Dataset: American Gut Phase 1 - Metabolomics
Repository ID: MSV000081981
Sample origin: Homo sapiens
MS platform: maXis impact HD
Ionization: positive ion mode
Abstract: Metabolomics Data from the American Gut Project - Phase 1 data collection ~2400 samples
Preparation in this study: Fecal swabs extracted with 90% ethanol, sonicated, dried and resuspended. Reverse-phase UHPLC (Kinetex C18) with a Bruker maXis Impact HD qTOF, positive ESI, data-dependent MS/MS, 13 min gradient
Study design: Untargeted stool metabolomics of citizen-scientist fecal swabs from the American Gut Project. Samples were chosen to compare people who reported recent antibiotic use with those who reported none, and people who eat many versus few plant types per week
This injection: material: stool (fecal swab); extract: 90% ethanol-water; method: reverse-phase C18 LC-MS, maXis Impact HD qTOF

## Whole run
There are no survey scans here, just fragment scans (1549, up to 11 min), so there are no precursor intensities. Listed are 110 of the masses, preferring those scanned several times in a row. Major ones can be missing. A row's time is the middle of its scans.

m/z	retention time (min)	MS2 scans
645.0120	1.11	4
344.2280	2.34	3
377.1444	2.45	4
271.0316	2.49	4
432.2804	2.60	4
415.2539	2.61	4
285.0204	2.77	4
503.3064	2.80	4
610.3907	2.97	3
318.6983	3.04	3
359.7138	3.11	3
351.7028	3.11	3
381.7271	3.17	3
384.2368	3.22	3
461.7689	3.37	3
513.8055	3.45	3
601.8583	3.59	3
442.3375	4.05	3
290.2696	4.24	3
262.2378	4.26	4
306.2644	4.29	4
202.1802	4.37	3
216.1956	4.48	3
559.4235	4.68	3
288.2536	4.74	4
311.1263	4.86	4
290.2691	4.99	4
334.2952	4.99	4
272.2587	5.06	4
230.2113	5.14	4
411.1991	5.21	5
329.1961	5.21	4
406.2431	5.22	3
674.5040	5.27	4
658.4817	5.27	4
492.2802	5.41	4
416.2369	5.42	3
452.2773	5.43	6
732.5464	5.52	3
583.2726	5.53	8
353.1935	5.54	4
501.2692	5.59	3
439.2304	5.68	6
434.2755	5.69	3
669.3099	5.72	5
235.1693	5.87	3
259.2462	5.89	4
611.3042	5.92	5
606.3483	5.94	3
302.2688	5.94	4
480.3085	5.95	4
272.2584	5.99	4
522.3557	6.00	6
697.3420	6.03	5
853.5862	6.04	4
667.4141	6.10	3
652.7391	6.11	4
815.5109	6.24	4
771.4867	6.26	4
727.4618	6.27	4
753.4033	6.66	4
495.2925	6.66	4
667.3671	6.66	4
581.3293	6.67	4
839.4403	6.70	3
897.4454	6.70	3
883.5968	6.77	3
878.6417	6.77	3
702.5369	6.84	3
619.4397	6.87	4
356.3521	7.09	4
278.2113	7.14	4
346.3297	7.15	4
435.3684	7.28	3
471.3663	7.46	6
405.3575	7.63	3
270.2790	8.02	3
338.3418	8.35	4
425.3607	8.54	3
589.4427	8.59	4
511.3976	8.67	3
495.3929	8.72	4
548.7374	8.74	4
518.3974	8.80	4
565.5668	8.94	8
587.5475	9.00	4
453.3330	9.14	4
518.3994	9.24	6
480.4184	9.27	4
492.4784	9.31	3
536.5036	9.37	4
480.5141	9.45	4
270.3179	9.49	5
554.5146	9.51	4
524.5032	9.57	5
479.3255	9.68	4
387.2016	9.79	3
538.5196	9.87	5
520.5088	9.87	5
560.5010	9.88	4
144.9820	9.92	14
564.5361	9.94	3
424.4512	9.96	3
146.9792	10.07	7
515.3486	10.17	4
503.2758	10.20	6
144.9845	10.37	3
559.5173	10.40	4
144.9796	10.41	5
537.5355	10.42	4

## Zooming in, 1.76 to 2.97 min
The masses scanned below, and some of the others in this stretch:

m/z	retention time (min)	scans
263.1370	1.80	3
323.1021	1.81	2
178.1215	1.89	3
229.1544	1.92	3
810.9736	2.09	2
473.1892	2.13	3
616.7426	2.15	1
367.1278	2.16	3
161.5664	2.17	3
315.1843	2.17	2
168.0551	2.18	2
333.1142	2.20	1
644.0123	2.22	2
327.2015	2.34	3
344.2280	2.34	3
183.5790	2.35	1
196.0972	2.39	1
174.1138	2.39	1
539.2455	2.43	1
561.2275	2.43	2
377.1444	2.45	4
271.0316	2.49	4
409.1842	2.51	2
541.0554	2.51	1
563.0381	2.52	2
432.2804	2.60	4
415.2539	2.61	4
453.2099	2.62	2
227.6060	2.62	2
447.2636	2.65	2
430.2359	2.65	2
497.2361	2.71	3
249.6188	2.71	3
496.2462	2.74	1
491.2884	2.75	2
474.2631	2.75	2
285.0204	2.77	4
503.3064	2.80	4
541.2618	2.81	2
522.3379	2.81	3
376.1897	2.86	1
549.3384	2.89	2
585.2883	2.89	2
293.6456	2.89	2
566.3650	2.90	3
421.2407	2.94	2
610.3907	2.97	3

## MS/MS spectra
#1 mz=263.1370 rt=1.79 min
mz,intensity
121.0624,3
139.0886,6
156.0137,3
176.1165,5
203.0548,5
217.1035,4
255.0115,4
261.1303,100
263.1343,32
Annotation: Best ion formula, uncertain: C12H20N2NaO3+. This ion alone may not settle the call.

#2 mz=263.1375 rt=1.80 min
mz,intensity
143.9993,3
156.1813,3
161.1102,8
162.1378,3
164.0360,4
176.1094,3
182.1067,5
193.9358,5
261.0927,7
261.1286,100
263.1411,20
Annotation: Best ion formula, uncertain: C12H20N2NaO3+. This ion alone may not settle the call.

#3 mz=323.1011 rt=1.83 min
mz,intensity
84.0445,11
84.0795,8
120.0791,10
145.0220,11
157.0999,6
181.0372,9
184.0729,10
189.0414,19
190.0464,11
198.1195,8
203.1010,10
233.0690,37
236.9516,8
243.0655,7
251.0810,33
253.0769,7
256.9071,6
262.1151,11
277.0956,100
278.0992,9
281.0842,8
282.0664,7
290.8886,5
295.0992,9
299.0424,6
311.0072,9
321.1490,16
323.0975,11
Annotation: Best ion formula, uncertain: C18H15N2O4+. A better scan would help confirm this. Confidence 0.75.
Annotated peaks:
  277.0956 C17H13N2O2+ (CH2O2 lost)
  251.0810 C15H11N2O2+ (C3H4O2 lost)
  243.0655 C14H11O4+ (C4H4N2 lost)
  233.0690 C12H11NO4+•
  189.0414 C10H7NO3+•
  84.0445 C4H6NO+

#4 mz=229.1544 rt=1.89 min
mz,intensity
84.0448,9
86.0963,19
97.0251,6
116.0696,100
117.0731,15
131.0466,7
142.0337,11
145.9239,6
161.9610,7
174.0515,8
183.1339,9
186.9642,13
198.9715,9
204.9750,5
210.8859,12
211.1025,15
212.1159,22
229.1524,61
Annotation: By mass alone: 116.0696 C5H10NO2+, 86.0963 C5H12N+, 84.0448 C4H6NO+. Formula candidates: C11H21N2O3+, score 0.21.

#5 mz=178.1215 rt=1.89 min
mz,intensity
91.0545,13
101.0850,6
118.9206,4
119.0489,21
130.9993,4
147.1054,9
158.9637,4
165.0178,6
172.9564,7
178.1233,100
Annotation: Composition C11H16NO+; not identified further. A better scan would help confirm this.

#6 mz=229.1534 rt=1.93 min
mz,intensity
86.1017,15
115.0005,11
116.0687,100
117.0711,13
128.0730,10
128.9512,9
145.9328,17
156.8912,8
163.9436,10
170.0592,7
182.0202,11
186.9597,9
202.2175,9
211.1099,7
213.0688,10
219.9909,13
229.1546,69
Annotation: Composition C11H21N2O3+; not identified further. A better scan would help confirm this. Much of the strong signal is not assigned to this ion.

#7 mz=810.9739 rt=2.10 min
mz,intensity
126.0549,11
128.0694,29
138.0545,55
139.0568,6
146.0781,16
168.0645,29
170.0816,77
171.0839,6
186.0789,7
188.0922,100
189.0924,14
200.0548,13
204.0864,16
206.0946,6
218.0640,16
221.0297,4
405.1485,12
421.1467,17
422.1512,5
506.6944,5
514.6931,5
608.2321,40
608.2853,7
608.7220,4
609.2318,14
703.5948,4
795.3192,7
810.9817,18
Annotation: By mass alone: 170.0816 C8H12NO3+, 126.0549 C6H8NO2+.

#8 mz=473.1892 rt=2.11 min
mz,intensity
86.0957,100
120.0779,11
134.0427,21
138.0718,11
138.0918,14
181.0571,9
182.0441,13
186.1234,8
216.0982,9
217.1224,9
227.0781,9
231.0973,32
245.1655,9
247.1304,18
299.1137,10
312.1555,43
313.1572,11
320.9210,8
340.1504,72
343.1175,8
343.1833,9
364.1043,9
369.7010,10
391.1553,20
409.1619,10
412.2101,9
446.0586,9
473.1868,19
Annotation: By mass alone: 138.0918 C8H12NO+, 86.0957 C5H12N+.

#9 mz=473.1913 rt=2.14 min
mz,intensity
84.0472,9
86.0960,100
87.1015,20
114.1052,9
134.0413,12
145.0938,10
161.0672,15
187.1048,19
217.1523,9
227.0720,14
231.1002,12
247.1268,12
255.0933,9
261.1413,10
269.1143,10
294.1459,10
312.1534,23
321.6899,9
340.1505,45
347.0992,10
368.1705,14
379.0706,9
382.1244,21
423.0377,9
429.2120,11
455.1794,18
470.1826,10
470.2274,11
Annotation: Losses from the precursor: H2O to 455.1794. By mass alone: 86.0960 C5H12N+.

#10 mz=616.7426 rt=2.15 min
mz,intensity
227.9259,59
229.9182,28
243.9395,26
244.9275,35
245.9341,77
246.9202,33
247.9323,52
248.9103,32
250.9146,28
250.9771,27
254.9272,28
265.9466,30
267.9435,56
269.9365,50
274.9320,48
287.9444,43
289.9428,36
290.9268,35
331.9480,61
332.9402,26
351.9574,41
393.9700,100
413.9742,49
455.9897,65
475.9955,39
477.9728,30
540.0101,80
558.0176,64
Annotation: Reads as inorganic or metal-containing ion. Confidence 0.80.

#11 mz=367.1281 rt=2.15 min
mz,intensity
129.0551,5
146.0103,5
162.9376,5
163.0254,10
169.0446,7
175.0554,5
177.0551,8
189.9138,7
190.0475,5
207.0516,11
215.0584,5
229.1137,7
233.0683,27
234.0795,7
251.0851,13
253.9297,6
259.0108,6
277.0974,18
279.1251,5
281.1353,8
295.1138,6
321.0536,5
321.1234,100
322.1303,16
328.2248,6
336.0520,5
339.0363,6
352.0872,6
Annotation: Best ion formula, uncertain: C20H19N2O5+. Confidence 0.68.
Annotated peaks:
  322.1303 C19H18N2O3+•
  321.1234 C19H17N2O3+ (CH2O2 lost)
  277.0974 C17H13N2O2+ (C3H6O3 lost)
  233.0683 C12H11NO4+•
  207.0516 C10H9NO4+•
  177.0551 C10H9O3+
  163.0254 C8H5NO3+•
  129.0551 C6H9O3+

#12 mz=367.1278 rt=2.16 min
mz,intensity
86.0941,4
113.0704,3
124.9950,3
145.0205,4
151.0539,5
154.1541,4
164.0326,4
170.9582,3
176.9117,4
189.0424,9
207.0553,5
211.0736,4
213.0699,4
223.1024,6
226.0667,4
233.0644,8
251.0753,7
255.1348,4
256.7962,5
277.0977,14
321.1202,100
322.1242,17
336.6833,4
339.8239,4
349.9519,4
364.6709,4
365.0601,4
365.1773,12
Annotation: Best ion formula, uncertain: C20H19N2O5+. A better scan would help confirm this.

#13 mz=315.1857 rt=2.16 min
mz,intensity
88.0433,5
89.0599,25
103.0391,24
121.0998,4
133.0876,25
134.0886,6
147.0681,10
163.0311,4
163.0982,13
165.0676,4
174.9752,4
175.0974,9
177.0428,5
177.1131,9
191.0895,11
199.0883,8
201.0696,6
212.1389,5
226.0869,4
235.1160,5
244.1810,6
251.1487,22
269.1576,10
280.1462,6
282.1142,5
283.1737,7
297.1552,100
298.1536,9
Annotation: Reads as magnesium adduct ion (MgC15H31O3S+). Confidence 0.50.

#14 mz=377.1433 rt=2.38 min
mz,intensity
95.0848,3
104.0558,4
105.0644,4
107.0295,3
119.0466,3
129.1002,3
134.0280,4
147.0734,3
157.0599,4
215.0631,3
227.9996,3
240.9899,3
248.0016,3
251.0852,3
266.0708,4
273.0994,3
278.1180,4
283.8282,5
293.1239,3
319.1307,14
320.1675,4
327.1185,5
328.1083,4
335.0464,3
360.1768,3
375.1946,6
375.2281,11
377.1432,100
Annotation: By mass alone: 157.0599 C6H9N2O3+, 95.0848 C7H11+.

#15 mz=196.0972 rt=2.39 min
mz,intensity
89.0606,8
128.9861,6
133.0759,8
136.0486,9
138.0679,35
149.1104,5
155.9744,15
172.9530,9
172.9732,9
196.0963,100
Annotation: Best ion formula, uncertain: C10H14NO3+.

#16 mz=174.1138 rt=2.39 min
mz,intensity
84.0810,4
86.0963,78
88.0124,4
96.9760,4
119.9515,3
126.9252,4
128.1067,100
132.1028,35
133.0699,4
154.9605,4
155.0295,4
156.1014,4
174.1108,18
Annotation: Tentatively N-acetyl-l-leucine, CC(=O)NC(CC(C)C)C(=O)O or a related isomer (C8H15NO3, [M+H]+). Confidence 0.62. Likely class: Carboxylic acids and derivatives.
Annotated peaks:
  174.1108 C8H16NO3+ (precursor)
  128.1067 C7H14NO+ (CH2O2 lost)
  86.0963 C5H12N+ (C3H4O3 lost)

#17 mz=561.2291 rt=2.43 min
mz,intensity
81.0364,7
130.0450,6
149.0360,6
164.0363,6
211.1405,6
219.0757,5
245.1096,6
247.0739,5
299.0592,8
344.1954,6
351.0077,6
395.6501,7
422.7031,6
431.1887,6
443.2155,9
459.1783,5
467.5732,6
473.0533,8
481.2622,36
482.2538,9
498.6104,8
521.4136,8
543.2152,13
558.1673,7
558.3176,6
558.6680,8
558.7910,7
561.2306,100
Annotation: Losses from the precursor: H2O to 543.2152, HPO3 to 481.2622.

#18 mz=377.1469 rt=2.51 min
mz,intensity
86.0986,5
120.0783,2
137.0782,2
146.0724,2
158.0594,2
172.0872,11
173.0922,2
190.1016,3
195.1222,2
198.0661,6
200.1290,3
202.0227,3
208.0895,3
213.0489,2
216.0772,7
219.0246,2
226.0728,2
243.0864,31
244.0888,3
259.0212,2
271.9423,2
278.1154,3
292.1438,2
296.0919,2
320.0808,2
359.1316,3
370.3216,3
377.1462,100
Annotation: [M+H]+ of C17H20N4O6; best candidate, uncertain: Riboflavin, Cc1cc2nc3c(=O)[nH]c(=O)nc-3n(CC(O)C(O)C(O)CO)c2cc1C. Confidence 0.58.
Annotated peaks:
  377.1462 C17H21N4O6+ (precursor)
  216.0772 C11H10N3O2+
  213.0489 C8H9N2O5+
  198.0661 C11H8N3O+
  172.0872 C10H10N3+
  158.0594 C10H8NO+
Possible structures for C17H20N4O6 [M+H]+ (probability):
  Riboflavin, Cc1cc2nc3c(=O)[nH]c(=O)nc-3n(CC(O)C(O)C(O)CO)c2cc1C (58%)
  Cc1ccc2c(nc3c(=O)[nH]c(=O)nc-3n2CC(O)C(O)C(O)CO)c1C (7%)
  none of these (35%)

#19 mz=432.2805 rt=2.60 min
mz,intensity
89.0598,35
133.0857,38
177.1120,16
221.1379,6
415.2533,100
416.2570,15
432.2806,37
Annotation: Likely Nonaethylene glycol, OCCOCCOCCOCCOCCOCCOCCOCCOCCO (C18H38O10, [M+NH4]+). Confidence 0.87. Likely class: Organooxygen compounds.
Annotated peaks:
  432.2806 C18H42NO10+ (precursor)
  415.2533 C18H39O10+ (NH3 lost)
  221.1379 C10H21O5+ (piece *CCOCCOCCOCCOCCO)
  89.0598 C4H9O2+ (piece *CCOCCO)
Possible structures for C18H38O10 [M+NH4]+ (probability):
  Nonaethylene glycol, OCCOCCOCCOCCOCCOCCOCCOCCOCCO (87%)
  none of these (13%)

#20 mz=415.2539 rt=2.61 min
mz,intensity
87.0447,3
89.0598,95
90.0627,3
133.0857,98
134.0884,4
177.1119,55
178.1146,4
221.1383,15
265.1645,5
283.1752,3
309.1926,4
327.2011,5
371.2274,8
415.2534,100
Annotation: Comes out with scan 19, and together they fit one molecule, C18H38O10, as [M+NH4]+ there and [M+H]+ here. [M+H]+, C18H38O10, OCCOCCOCCOCCOCCOCCOCCOCCOCCO, Nonaethylene glycol [level 2] No standard was run, so an isomer is possible. (Organic oxygen compounds > Organooxygen compounds).
Annotated peaks:
  415.2534 C18H39O10+ (precursor)
  371.2274 C16H35O9+ (C2H4O lost)
  327.2011 C14H31O8+ (piece *OCCOCCOCCOCCOCCOCCOCCO)
  283.1752 C12H27O7+ (piece *OCCOCCOCCOCCOCCOCCO)
  265.1645 C12H25O6+ (piece *CCOCCOCCOCCOCCOCCO)
  221.1383 C10H21O5+ (piece *CCOCCOCCOCCOCCO)
  89.0598 C4H9O2+ (piece *CCOCCO)
  87.0447 C4H7O2+

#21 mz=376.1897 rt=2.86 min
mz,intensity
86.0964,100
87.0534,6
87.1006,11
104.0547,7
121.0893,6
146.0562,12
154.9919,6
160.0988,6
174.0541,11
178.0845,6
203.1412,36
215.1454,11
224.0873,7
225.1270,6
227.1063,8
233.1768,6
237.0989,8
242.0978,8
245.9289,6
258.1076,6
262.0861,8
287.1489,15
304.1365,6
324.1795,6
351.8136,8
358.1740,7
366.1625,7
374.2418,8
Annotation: By mass alone: 86.0964 C5H12N+.

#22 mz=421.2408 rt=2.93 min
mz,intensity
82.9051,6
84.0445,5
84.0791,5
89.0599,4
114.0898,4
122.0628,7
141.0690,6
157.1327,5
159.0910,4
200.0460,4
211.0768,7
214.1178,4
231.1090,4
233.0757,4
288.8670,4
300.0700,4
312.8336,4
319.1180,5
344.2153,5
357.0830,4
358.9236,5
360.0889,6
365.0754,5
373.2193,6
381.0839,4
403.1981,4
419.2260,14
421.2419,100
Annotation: By mass alone: 159.0910 C10H11N2+, 141.0690 C11H9+, 89.0599 C4H9O2+, 84.0445 C4H6NO+.

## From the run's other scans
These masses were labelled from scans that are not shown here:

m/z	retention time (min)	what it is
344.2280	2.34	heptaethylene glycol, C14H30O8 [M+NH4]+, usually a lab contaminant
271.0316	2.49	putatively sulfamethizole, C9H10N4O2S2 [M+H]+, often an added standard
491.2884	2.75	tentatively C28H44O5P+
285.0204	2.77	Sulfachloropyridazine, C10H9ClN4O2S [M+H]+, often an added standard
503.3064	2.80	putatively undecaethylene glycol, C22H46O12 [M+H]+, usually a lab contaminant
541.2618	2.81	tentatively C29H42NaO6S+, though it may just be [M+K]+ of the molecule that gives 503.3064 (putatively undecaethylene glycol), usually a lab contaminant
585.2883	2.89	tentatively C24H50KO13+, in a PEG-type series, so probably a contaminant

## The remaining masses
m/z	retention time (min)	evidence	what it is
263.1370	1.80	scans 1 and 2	tentatively C12H20N2NaO3+
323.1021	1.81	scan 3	tentatively C18H15N2O4+
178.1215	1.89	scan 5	probably C11H16NO+
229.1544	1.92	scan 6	probably C11H21N2O3+ (the spectrum may be mixed)
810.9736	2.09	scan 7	not assigned
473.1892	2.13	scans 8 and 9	not assigned
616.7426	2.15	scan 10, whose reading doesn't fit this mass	not assigned
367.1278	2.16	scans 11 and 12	tentatively C20H19N2O5+
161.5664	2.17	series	probably an ethoxylated polymer, in a series 44.026 Da apart in neutral mass
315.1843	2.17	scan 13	probably a magnesium adduct ion
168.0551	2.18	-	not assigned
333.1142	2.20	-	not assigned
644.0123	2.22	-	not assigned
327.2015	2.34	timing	probably [M+H]+ of the molecule that gives 344.2280 (heptaethylene glycol), usually a lab contaminant
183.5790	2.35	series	probably an ethoxylated polymer, in a series 44.026 Da apart in neutral mass
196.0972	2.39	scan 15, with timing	tentatively C10H14NO3+, though it may just be [M+Na]+ of the molecule that gives 174.1138 (tentatively N-acetyl-l-leucine or an isomer)
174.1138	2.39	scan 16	tentatively N-acetyl-l-leucine or an isomer, C8H15NO3 [M+H]+
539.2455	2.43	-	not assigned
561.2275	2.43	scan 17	not assigned
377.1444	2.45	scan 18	tentatively Riboflavin, C17H20N4O6 [M+H]+
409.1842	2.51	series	probably an ethoxylated polymer, in a series 44.026 Da apart in neutral mass
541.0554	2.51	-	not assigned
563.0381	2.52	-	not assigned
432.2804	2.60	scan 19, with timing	probably [M+NH4]+ of the molecule that gives 415.2539 (putatively Nonaethylene glycol), usually a lab contaminant
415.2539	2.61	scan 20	putatively Nonaethylene glycol, C18H38O10 [M+H]+, usually a lab contaminant
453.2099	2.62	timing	probably [M+K]+ of the molecule that gives 415.2539 (putatively Nonaethylene glycol), usually a lab contaminant
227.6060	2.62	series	probably an ethoxylated polymer, in a series 44.026 Da apart in neutral mass
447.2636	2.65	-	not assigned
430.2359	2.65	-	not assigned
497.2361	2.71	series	probably an ethoxylated polymer, in a series 44.026 Da apart in neutral mass
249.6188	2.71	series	probably an ethoxylated polymer, in a series 44.026 Da apart in neutral mass
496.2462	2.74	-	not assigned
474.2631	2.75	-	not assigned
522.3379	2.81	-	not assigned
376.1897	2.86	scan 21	not assigned
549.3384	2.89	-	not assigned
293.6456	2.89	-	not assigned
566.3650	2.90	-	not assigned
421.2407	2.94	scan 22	not assigned
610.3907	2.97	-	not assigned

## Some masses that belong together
- At 2.34 min, 2 masses probably come from one molecule, heptaethylene glycol (C14H30O8), usually a lab contaminant: 344.2280 [M+NH4]+ and 327.2015 [M+H]+.
- At 2.61 min, 3 masses probably come from one molecule, putatively Nonaethylene glycol (C18H38O10), usually a lab contaminant: 415.2539 [M+H]+, 432.2804 [M+NH4]+ and 453.2099 [M+K]+.